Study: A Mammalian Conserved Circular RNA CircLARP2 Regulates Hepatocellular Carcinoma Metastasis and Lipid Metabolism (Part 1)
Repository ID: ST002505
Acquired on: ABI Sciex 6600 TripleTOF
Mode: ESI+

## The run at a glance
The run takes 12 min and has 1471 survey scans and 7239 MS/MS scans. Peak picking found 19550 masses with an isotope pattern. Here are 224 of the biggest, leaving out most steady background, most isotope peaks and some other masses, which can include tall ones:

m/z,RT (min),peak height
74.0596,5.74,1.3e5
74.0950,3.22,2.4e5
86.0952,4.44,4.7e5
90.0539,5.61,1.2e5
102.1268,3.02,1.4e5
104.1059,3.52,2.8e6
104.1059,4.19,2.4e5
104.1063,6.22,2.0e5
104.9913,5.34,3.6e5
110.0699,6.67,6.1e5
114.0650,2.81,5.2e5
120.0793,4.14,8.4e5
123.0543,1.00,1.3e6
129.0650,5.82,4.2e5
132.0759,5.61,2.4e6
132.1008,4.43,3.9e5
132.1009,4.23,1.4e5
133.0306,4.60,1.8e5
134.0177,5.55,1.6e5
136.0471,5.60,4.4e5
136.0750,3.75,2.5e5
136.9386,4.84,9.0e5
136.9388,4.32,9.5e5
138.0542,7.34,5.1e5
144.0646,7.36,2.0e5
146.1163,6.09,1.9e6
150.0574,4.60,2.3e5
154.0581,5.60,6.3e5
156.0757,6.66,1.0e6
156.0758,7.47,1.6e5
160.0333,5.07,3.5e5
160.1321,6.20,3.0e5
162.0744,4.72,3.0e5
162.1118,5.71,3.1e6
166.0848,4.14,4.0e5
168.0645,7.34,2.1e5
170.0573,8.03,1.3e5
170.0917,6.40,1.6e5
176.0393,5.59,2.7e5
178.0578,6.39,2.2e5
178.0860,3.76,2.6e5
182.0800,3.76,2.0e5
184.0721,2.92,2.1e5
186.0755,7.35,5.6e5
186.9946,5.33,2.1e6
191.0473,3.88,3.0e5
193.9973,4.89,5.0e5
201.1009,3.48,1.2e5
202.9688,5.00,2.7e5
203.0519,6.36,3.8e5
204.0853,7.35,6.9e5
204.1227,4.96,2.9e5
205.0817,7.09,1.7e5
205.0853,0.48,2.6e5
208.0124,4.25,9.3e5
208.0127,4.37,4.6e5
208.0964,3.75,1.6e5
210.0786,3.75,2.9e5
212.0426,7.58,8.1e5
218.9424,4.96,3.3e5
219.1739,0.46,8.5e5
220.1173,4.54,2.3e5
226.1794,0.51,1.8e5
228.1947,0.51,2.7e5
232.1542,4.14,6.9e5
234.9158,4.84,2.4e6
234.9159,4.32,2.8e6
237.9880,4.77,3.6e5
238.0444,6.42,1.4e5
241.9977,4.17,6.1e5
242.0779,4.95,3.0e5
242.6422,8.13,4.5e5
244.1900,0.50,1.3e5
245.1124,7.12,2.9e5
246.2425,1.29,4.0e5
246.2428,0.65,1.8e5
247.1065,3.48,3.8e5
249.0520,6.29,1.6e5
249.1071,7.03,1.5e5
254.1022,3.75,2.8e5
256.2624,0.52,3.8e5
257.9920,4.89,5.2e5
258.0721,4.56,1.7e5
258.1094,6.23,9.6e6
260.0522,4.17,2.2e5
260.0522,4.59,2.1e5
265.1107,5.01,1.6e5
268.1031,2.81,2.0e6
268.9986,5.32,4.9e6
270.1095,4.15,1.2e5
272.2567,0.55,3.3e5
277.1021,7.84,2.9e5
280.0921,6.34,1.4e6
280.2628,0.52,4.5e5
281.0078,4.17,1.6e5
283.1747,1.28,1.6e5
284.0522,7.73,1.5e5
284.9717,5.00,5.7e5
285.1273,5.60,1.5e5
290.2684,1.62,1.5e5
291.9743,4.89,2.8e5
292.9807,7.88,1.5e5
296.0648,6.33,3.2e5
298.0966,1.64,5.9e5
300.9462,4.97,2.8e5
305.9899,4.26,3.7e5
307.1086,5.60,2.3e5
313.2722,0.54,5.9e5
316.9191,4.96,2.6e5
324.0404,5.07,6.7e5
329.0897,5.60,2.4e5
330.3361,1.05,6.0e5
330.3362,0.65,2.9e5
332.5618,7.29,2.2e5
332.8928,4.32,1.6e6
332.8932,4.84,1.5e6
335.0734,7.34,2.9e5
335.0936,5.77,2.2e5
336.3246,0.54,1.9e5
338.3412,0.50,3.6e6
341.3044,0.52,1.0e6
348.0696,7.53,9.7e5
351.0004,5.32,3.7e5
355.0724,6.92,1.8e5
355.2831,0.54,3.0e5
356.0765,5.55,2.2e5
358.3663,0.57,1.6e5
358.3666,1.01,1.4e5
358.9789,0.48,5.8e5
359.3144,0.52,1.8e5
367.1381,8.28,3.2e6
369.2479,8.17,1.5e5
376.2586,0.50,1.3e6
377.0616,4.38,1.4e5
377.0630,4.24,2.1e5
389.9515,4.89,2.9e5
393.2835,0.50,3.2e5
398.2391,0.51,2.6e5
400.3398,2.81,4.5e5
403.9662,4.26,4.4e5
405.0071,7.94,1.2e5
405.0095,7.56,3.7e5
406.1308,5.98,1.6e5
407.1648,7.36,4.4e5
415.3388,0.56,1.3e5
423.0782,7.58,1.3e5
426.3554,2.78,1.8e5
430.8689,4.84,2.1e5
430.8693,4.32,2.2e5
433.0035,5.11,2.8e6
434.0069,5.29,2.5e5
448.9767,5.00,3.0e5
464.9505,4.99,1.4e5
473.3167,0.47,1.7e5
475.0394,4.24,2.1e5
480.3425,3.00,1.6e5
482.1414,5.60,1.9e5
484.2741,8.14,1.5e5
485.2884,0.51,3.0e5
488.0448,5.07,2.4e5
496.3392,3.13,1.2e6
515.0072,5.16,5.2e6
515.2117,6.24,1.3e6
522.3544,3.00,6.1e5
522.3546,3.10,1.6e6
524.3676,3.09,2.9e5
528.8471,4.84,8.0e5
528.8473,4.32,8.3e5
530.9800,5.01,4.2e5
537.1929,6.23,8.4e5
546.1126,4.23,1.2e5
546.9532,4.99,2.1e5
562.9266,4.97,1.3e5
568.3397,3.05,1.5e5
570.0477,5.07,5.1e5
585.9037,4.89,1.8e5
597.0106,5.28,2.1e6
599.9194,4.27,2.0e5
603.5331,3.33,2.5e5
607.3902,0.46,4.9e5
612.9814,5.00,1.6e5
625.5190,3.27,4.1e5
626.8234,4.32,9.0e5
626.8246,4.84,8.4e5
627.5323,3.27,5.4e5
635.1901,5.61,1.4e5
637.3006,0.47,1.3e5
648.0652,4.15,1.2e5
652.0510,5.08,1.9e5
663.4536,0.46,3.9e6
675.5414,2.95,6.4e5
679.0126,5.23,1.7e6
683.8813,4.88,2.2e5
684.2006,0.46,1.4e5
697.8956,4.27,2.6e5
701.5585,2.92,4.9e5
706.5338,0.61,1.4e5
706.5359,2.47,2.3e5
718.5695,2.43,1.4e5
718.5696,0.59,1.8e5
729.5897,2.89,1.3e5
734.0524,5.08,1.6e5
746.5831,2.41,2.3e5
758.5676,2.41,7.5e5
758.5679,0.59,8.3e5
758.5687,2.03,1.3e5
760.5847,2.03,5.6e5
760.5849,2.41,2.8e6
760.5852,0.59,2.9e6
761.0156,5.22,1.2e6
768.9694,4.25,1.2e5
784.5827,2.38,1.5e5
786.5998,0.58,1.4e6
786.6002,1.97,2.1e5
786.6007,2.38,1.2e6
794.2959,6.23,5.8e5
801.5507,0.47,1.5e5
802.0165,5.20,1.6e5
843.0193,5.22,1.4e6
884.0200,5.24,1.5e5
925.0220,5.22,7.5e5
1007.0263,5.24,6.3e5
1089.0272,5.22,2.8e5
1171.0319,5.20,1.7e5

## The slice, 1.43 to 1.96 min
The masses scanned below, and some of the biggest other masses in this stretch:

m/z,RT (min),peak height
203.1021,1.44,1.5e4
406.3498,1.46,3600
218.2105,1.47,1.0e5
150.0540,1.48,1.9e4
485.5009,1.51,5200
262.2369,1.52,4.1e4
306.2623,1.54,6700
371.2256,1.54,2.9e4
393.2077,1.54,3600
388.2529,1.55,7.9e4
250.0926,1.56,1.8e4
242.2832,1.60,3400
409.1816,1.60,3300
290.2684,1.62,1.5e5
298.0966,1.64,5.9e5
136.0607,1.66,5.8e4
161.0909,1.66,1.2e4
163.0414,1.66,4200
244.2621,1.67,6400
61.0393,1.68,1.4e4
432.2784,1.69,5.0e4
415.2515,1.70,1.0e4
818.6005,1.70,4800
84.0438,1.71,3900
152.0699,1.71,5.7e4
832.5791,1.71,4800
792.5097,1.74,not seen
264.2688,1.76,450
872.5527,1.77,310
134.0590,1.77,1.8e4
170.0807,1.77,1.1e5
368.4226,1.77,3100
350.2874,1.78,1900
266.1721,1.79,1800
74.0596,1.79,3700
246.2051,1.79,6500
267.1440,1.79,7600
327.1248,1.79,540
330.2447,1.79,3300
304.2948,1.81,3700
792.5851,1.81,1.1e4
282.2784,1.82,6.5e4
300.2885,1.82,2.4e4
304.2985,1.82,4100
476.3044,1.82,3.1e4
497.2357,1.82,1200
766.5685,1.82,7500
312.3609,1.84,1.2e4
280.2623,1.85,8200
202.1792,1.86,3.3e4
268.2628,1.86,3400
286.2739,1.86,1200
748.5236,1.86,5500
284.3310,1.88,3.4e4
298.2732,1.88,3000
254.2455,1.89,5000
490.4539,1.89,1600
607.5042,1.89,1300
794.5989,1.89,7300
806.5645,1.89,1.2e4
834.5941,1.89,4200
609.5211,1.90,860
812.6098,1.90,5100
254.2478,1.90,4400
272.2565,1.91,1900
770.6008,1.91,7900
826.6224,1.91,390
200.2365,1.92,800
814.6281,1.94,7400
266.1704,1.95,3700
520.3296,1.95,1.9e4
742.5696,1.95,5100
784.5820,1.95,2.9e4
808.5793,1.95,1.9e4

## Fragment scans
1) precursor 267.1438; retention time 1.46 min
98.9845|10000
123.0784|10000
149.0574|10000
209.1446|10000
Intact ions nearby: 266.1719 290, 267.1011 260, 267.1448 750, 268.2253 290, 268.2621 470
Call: Tentative composition C12H19N4O3+. This scan alone may not settle the call. Confidence 0.73.

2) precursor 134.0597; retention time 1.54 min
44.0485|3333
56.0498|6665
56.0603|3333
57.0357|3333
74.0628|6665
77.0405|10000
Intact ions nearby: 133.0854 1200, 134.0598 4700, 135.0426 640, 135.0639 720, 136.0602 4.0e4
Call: Tentative composition C8H8NO+. May be an in-source fragment. Much of the strong signal is not assigned to this ion.

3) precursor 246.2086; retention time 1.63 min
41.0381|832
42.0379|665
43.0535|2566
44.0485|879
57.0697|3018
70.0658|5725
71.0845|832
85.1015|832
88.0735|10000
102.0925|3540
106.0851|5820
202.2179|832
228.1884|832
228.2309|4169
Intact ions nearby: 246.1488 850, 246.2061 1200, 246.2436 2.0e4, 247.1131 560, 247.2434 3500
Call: Ion formula C13H28NO3+; adduct and structure open. Confidence 0.97. The spectrum may be mixed.
Assigned peaks: 41.0381 C3H5+; 43.0535 C3H7+; 57.0697 C4H9+; 71.0845 C5H11+; 85.1015 C6H13+; 202.2179 C12H28NO+

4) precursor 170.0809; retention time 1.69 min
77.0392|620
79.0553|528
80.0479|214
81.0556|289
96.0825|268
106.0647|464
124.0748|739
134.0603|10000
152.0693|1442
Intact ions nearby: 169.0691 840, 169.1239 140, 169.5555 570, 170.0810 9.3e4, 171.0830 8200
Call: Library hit: pyridoxine; C8H11NO3; [M+H]+; Cc1ncc(CO)c(CO)c1O.
Assigned peaks: 77.0392 C6H5+; 79.0553 C6H7+; 106.0647 C7H8N+; 124.0748 C7H10NO+; 134.0603 C8H8NO+; 152.0693 C8H10NO2+

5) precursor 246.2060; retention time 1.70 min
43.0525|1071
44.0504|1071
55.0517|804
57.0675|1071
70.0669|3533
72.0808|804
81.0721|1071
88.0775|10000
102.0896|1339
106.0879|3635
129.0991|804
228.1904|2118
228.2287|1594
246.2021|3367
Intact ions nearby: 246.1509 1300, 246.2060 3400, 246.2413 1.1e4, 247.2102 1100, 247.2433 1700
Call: Ion formula C13H28NO3+; adduct and structure open. This scan alone may not settle the call. Much of the strong signal is not assigned to this ion. The spectrum may be mixed.

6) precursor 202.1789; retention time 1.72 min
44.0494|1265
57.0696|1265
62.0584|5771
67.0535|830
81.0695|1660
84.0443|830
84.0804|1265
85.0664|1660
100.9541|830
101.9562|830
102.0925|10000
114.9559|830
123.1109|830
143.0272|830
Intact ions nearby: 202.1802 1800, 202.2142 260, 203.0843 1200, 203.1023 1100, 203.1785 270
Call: By mass alone: 84.0804 C5H10N+, 57.0696 C4H9+, 44.0494 C2H6N+. Formula: undetermined. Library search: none.

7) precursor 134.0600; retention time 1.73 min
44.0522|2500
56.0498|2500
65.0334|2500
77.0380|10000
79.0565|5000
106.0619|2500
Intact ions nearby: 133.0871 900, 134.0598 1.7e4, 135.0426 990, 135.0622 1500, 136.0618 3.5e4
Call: Appears at about the same time as scan 4, and the two masses fit one molecule, C8H11NO3, as [M+H]+ there and [M+H-2H2O]+ here. The ion is then C8H8NO+.

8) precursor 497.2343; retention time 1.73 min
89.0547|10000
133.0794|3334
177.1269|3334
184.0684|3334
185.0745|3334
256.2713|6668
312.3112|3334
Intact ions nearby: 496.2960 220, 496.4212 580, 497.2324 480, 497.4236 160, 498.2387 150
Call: Ion formula C20H42KO11+; adduct and structure open. This ion alone may not settle the call.

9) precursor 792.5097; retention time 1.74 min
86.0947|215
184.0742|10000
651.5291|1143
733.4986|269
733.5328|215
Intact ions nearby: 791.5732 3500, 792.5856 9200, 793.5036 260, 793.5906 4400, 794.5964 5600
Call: Tentatively the lipid PC 36:7;O (C44H74NO9P, [M+H]+). Confidence 0.66.

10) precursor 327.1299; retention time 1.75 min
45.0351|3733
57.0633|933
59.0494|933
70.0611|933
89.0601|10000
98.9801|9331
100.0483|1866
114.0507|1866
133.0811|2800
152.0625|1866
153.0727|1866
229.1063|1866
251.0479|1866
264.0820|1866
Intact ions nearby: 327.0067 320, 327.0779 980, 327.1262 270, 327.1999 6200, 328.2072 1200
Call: By mass alone: 89.0601 C4H9O2+, 59.0494 C3H7O+. Often a marker: 89.0601 (polyethylene glycol unit); isomers are possible. Formula: undetermined. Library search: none.

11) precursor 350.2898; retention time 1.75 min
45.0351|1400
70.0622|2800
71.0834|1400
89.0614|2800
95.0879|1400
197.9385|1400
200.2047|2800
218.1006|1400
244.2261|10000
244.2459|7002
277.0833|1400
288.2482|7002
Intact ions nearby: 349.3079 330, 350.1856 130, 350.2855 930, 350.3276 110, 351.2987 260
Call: Tentative composition C18H40NO5+. This scan alone may not settle the call.

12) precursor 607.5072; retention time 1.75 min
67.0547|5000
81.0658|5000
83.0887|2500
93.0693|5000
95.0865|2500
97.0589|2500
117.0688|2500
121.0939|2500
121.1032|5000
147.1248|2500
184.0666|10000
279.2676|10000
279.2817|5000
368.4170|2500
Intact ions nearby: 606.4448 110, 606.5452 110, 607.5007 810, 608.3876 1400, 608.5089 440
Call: Tentative composition C41H67O3+. Much of the strong signal is not assigned to this ion.

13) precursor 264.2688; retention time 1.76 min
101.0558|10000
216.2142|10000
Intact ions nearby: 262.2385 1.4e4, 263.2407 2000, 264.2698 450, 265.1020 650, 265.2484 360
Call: Tentative composition C18H34N+. This ion alone may not settle the call. Much of the strong signal is not assigned to this ion. The spectrum may be mixed.

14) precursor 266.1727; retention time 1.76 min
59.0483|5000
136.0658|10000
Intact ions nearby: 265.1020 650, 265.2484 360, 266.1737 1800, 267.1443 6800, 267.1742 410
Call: Tentative composition C13H25NNaO3+. This ion alone may not settle the call. Much of the strong signal is not assigned to this ion.

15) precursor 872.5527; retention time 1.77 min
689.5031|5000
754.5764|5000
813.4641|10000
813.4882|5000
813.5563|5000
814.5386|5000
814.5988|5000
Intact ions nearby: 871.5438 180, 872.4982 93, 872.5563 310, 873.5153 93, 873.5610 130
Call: Tentative composition C48H84KNO8P+. This ion alone may not settle the call. Confidence 0.67.
Assigned peaks: 813.4882 C45H75KO8P+

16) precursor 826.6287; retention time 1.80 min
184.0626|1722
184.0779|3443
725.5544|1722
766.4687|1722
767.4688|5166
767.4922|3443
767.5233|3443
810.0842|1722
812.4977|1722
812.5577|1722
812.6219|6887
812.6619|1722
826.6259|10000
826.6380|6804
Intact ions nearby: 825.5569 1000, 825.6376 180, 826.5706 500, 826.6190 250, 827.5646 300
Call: Tentative composition C47H89NO8P+.

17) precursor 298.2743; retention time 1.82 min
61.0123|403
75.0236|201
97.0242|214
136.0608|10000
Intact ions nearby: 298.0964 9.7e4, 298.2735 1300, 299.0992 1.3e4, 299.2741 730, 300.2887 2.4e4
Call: Tentative composition C18H36NO2+. This ion alone may not settle the call. Much of the strong signal is not assigned to this ion. The spectrum may be mixed.

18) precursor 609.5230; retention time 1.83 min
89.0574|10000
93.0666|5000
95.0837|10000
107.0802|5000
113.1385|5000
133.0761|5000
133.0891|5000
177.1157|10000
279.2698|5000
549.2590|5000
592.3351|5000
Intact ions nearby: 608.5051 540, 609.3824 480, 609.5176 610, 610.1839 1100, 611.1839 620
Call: Tentative composition C41H69O3+. Much of the strong signal is not assigned to this ion. The spectrum may be mixed.

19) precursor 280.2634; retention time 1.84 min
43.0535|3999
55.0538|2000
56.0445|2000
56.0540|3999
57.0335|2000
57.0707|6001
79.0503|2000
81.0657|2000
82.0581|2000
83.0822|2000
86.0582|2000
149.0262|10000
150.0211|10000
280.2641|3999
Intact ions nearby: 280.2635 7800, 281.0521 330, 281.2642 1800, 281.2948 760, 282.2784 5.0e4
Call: Ion formula C18H34NO+; adduct and structure open. This scan alone may not settle the call. Much of the strong signal is not assigned to this ion.

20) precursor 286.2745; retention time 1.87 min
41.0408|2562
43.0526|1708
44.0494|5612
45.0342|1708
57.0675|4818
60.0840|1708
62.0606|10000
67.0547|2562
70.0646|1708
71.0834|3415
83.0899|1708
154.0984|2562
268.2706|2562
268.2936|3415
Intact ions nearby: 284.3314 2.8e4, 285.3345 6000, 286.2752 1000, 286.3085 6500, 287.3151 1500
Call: Tentatively Pentadecanoyl Ethanolamide, CCCCCCCCCCCCCCC(=O)NCCO or a related isomer (C17H35NO2, [M+H]+). The spectrum may be mixed.

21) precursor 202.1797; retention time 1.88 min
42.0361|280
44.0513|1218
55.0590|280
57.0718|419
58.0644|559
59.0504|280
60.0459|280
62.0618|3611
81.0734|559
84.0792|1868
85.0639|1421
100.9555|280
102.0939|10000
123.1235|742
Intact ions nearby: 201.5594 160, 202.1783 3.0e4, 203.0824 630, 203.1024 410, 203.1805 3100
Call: Tentative composition C11H24NO2+. This spectrum alone may not be enough to confirm it. Much of the strong signal is not assigned to this ion.

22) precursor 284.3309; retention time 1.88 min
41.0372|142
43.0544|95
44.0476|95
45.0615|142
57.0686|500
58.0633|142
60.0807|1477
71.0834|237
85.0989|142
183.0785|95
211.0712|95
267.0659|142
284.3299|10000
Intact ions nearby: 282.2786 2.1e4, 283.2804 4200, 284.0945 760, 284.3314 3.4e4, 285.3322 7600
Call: Tentatively cetrimonium, CCCCCCCCCCCCCCCC[N+](C)(C)C or a related isomer (C19H42N, [M]+). This scan alone may not settle the call. Confidence 0.55.
Assigned peaks: 41.0372 C3H5+; 43.0544 C3H7+; 57.0686 C4H9+; 60.0807 C3H10N+; 284.3299 C19H42N+ precursor

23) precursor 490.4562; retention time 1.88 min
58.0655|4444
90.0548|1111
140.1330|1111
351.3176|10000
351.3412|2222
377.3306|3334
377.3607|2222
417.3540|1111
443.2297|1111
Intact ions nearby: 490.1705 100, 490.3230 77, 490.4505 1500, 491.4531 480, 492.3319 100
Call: By mass alone: 90.0548 C3H8NO2+, 58.0655 C3H8N+. Formula: undetermined. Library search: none.

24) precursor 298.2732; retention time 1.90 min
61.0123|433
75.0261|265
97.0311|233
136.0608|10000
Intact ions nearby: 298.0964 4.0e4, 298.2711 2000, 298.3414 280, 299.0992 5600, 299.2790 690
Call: Tentative composition C18H36NO2+. This ion alone may not settle the call. Much of the strong signal is not assigned to this ion. The spectrum may be mixed.

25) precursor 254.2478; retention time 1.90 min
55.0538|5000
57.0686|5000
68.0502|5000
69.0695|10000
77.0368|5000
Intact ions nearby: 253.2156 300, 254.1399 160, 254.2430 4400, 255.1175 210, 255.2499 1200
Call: Ion C16H32NO+, likely [M+H]+ of C16H31NO; structure open. Confidence 0.85.
Assigned peaks: 55.0538 C4H7+; 57.0686 C4H9+; 68.0502 C4H6N+; 69.0695 C5H9+

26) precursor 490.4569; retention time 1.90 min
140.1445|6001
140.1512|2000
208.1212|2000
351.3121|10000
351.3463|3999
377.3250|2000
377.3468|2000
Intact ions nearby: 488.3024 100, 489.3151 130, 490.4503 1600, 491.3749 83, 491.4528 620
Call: By mass alone: 140.1445 C9H18N+. Tentative formulas, best first: C32H60NO2+ 0.12. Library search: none.

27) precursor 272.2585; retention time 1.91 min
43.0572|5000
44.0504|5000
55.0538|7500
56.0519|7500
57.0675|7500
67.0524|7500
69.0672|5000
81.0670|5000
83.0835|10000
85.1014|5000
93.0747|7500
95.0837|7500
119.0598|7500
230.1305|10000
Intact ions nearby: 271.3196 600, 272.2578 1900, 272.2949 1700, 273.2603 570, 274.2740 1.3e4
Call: Ion formula C16H34NO2+; adduct and structure open. Much of the strong signal is not assigned to this ion. The spectrum may be mixed.

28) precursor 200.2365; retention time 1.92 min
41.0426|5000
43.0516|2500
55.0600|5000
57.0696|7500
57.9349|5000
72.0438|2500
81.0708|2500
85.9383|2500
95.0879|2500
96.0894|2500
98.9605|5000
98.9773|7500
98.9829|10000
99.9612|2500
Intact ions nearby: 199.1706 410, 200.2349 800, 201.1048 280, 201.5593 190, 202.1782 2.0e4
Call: Ion formula C13H30N+; adduct and structure open. This scan alone may not settle the call. Much of the strong signal is not assigned to this ion.

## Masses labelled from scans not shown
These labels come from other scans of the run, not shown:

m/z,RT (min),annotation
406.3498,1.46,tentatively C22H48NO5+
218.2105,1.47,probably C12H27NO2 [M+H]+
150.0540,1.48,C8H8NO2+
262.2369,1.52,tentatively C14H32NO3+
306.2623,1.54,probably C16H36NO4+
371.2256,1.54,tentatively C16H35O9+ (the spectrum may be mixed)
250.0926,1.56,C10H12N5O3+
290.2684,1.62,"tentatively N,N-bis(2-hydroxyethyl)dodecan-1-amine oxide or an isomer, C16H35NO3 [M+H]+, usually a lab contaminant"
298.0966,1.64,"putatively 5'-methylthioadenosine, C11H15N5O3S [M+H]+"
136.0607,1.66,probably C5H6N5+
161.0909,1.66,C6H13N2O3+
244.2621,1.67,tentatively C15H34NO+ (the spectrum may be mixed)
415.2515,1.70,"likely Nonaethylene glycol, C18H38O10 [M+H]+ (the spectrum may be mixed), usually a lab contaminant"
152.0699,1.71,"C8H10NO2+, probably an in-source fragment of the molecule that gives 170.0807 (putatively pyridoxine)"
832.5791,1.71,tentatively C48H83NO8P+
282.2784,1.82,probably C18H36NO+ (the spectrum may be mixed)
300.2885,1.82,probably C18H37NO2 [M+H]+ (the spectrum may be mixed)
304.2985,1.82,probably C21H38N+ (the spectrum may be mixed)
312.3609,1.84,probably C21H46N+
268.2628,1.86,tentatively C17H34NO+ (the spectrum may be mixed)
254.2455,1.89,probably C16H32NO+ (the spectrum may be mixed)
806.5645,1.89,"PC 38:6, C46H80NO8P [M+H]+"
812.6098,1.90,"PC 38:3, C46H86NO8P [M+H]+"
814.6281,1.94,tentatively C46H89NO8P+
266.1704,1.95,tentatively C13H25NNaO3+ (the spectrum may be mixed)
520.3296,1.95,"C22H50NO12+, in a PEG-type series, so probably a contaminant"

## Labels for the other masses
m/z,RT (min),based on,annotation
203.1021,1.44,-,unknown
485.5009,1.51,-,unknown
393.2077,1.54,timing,probably [M+Na]+ of the molecule that gives 371.2256 (tentatively C16H34O9)
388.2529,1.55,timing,probably [M+NH4]+ of the molecule that gives 371.2256 (tentatively C16H34O9)
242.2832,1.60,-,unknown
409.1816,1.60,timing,probably [M+K]+ of the molecule that gives 371.2256 (tentatively C16H34O9)
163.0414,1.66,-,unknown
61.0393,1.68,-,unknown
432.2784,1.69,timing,"probably [M+NH4]+ of the molecule that gives 415.2515 (likely Nonaethylene glycol), usually a lab contaminant"
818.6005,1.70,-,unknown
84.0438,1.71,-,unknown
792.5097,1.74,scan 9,"tentatively PC 36:7;O, C44H74NO9P [M+H]+ (not in the survey scan, so doubtful)"
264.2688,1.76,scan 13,tentatively C18H34N+ (the spectrum may be mixed)
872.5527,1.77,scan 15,tentatively C48H84KNO8P+
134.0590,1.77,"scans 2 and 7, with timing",probably [M+H-2H2O]+ of the molecule that gives 170.0807 (putatively pyridoxine)
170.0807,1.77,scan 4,"putatively pyridoxine, C8H11NO3 [M+H]+"
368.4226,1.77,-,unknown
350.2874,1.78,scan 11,tentatively C18H40NO5+
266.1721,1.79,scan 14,tentatively C13H25NNaO3+ (the spectrum may be mixed)
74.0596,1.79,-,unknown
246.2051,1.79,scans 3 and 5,C13H28NO3+ (the spectrum may be mixed)
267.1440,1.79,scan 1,tentatively C12H19N4O3+
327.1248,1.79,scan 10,unknown
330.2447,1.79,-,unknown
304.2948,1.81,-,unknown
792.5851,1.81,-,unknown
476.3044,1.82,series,"likely an ethoxylated polymer, one of a series with steps of C2H4O"
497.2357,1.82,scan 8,probably C20H42KO11+
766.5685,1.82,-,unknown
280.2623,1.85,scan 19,probably C18H34NO+ (the spectrum may be mixed)
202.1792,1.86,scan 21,tentatively C11H24NO2+ (the spectrum may be mixed)
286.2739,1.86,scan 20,"tentatively Pentadecanoyl Ethanolamide or an isomer, C17H35NO2 [M+H]+ (the spectrum may be mixed)"
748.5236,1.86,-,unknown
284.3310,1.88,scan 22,"tentatively cetrimonium or an isomer, C19H42N [M]+, usually a lab contaminant"
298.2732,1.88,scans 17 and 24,tentatively C18H36NO2+ (the spectrum may be mixed)
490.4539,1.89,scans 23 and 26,unknown
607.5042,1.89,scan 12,tentatively C41H67O3+ (the spectrum may be mixed)
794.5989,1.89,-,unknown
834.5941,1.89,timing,probably [M+Na]+ of the molecule that gives 812.6098 (PC 38:3)
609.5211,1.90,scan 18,tentatively C41H69O3+ (the spectrum may be mixed)
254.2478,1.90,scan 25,probably C16H31NO [M+H]+
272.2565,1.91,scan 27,probably C16H34NO2+ (the spectrum may be mixed)
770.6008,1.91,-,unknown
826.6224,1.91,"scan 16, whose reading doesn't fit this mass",unknown
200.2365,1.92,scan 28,probably C13H30N+ (the spectrum may be mixed)
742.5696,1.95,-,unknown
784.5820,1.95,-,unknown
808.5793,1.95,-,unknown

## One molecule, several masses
- At 1.54 min, 4 masses probably come from one molecule, C16H34O9: 371.2256 [M+H]+, 393.2077 [M+Na]+, 388.2529 [M+NH4]+ and 409.1816 [M+K]+.
- At 1.70 min, 2 masses probably come from one molecule, likely Nonaethylene glycol (C18H38O10), usually a lab contaminant: 415.2515 [M+H]+ and 432.2784 [M+NH4]+.
- At 1.77 min, 3 masses probably come from one molecule, putatively pyridoxine (C8H11NO3): 170.0807 [M+H]+, 134.0590 [M+H-2H2O]+ and 152.0699 fragment.
- At 1.90 min, 2 masses probably come from one molecule, PC 38:3 (C46H86NO8P): 812.6098 [M+H]+ and 834.5941 [M+Na]+.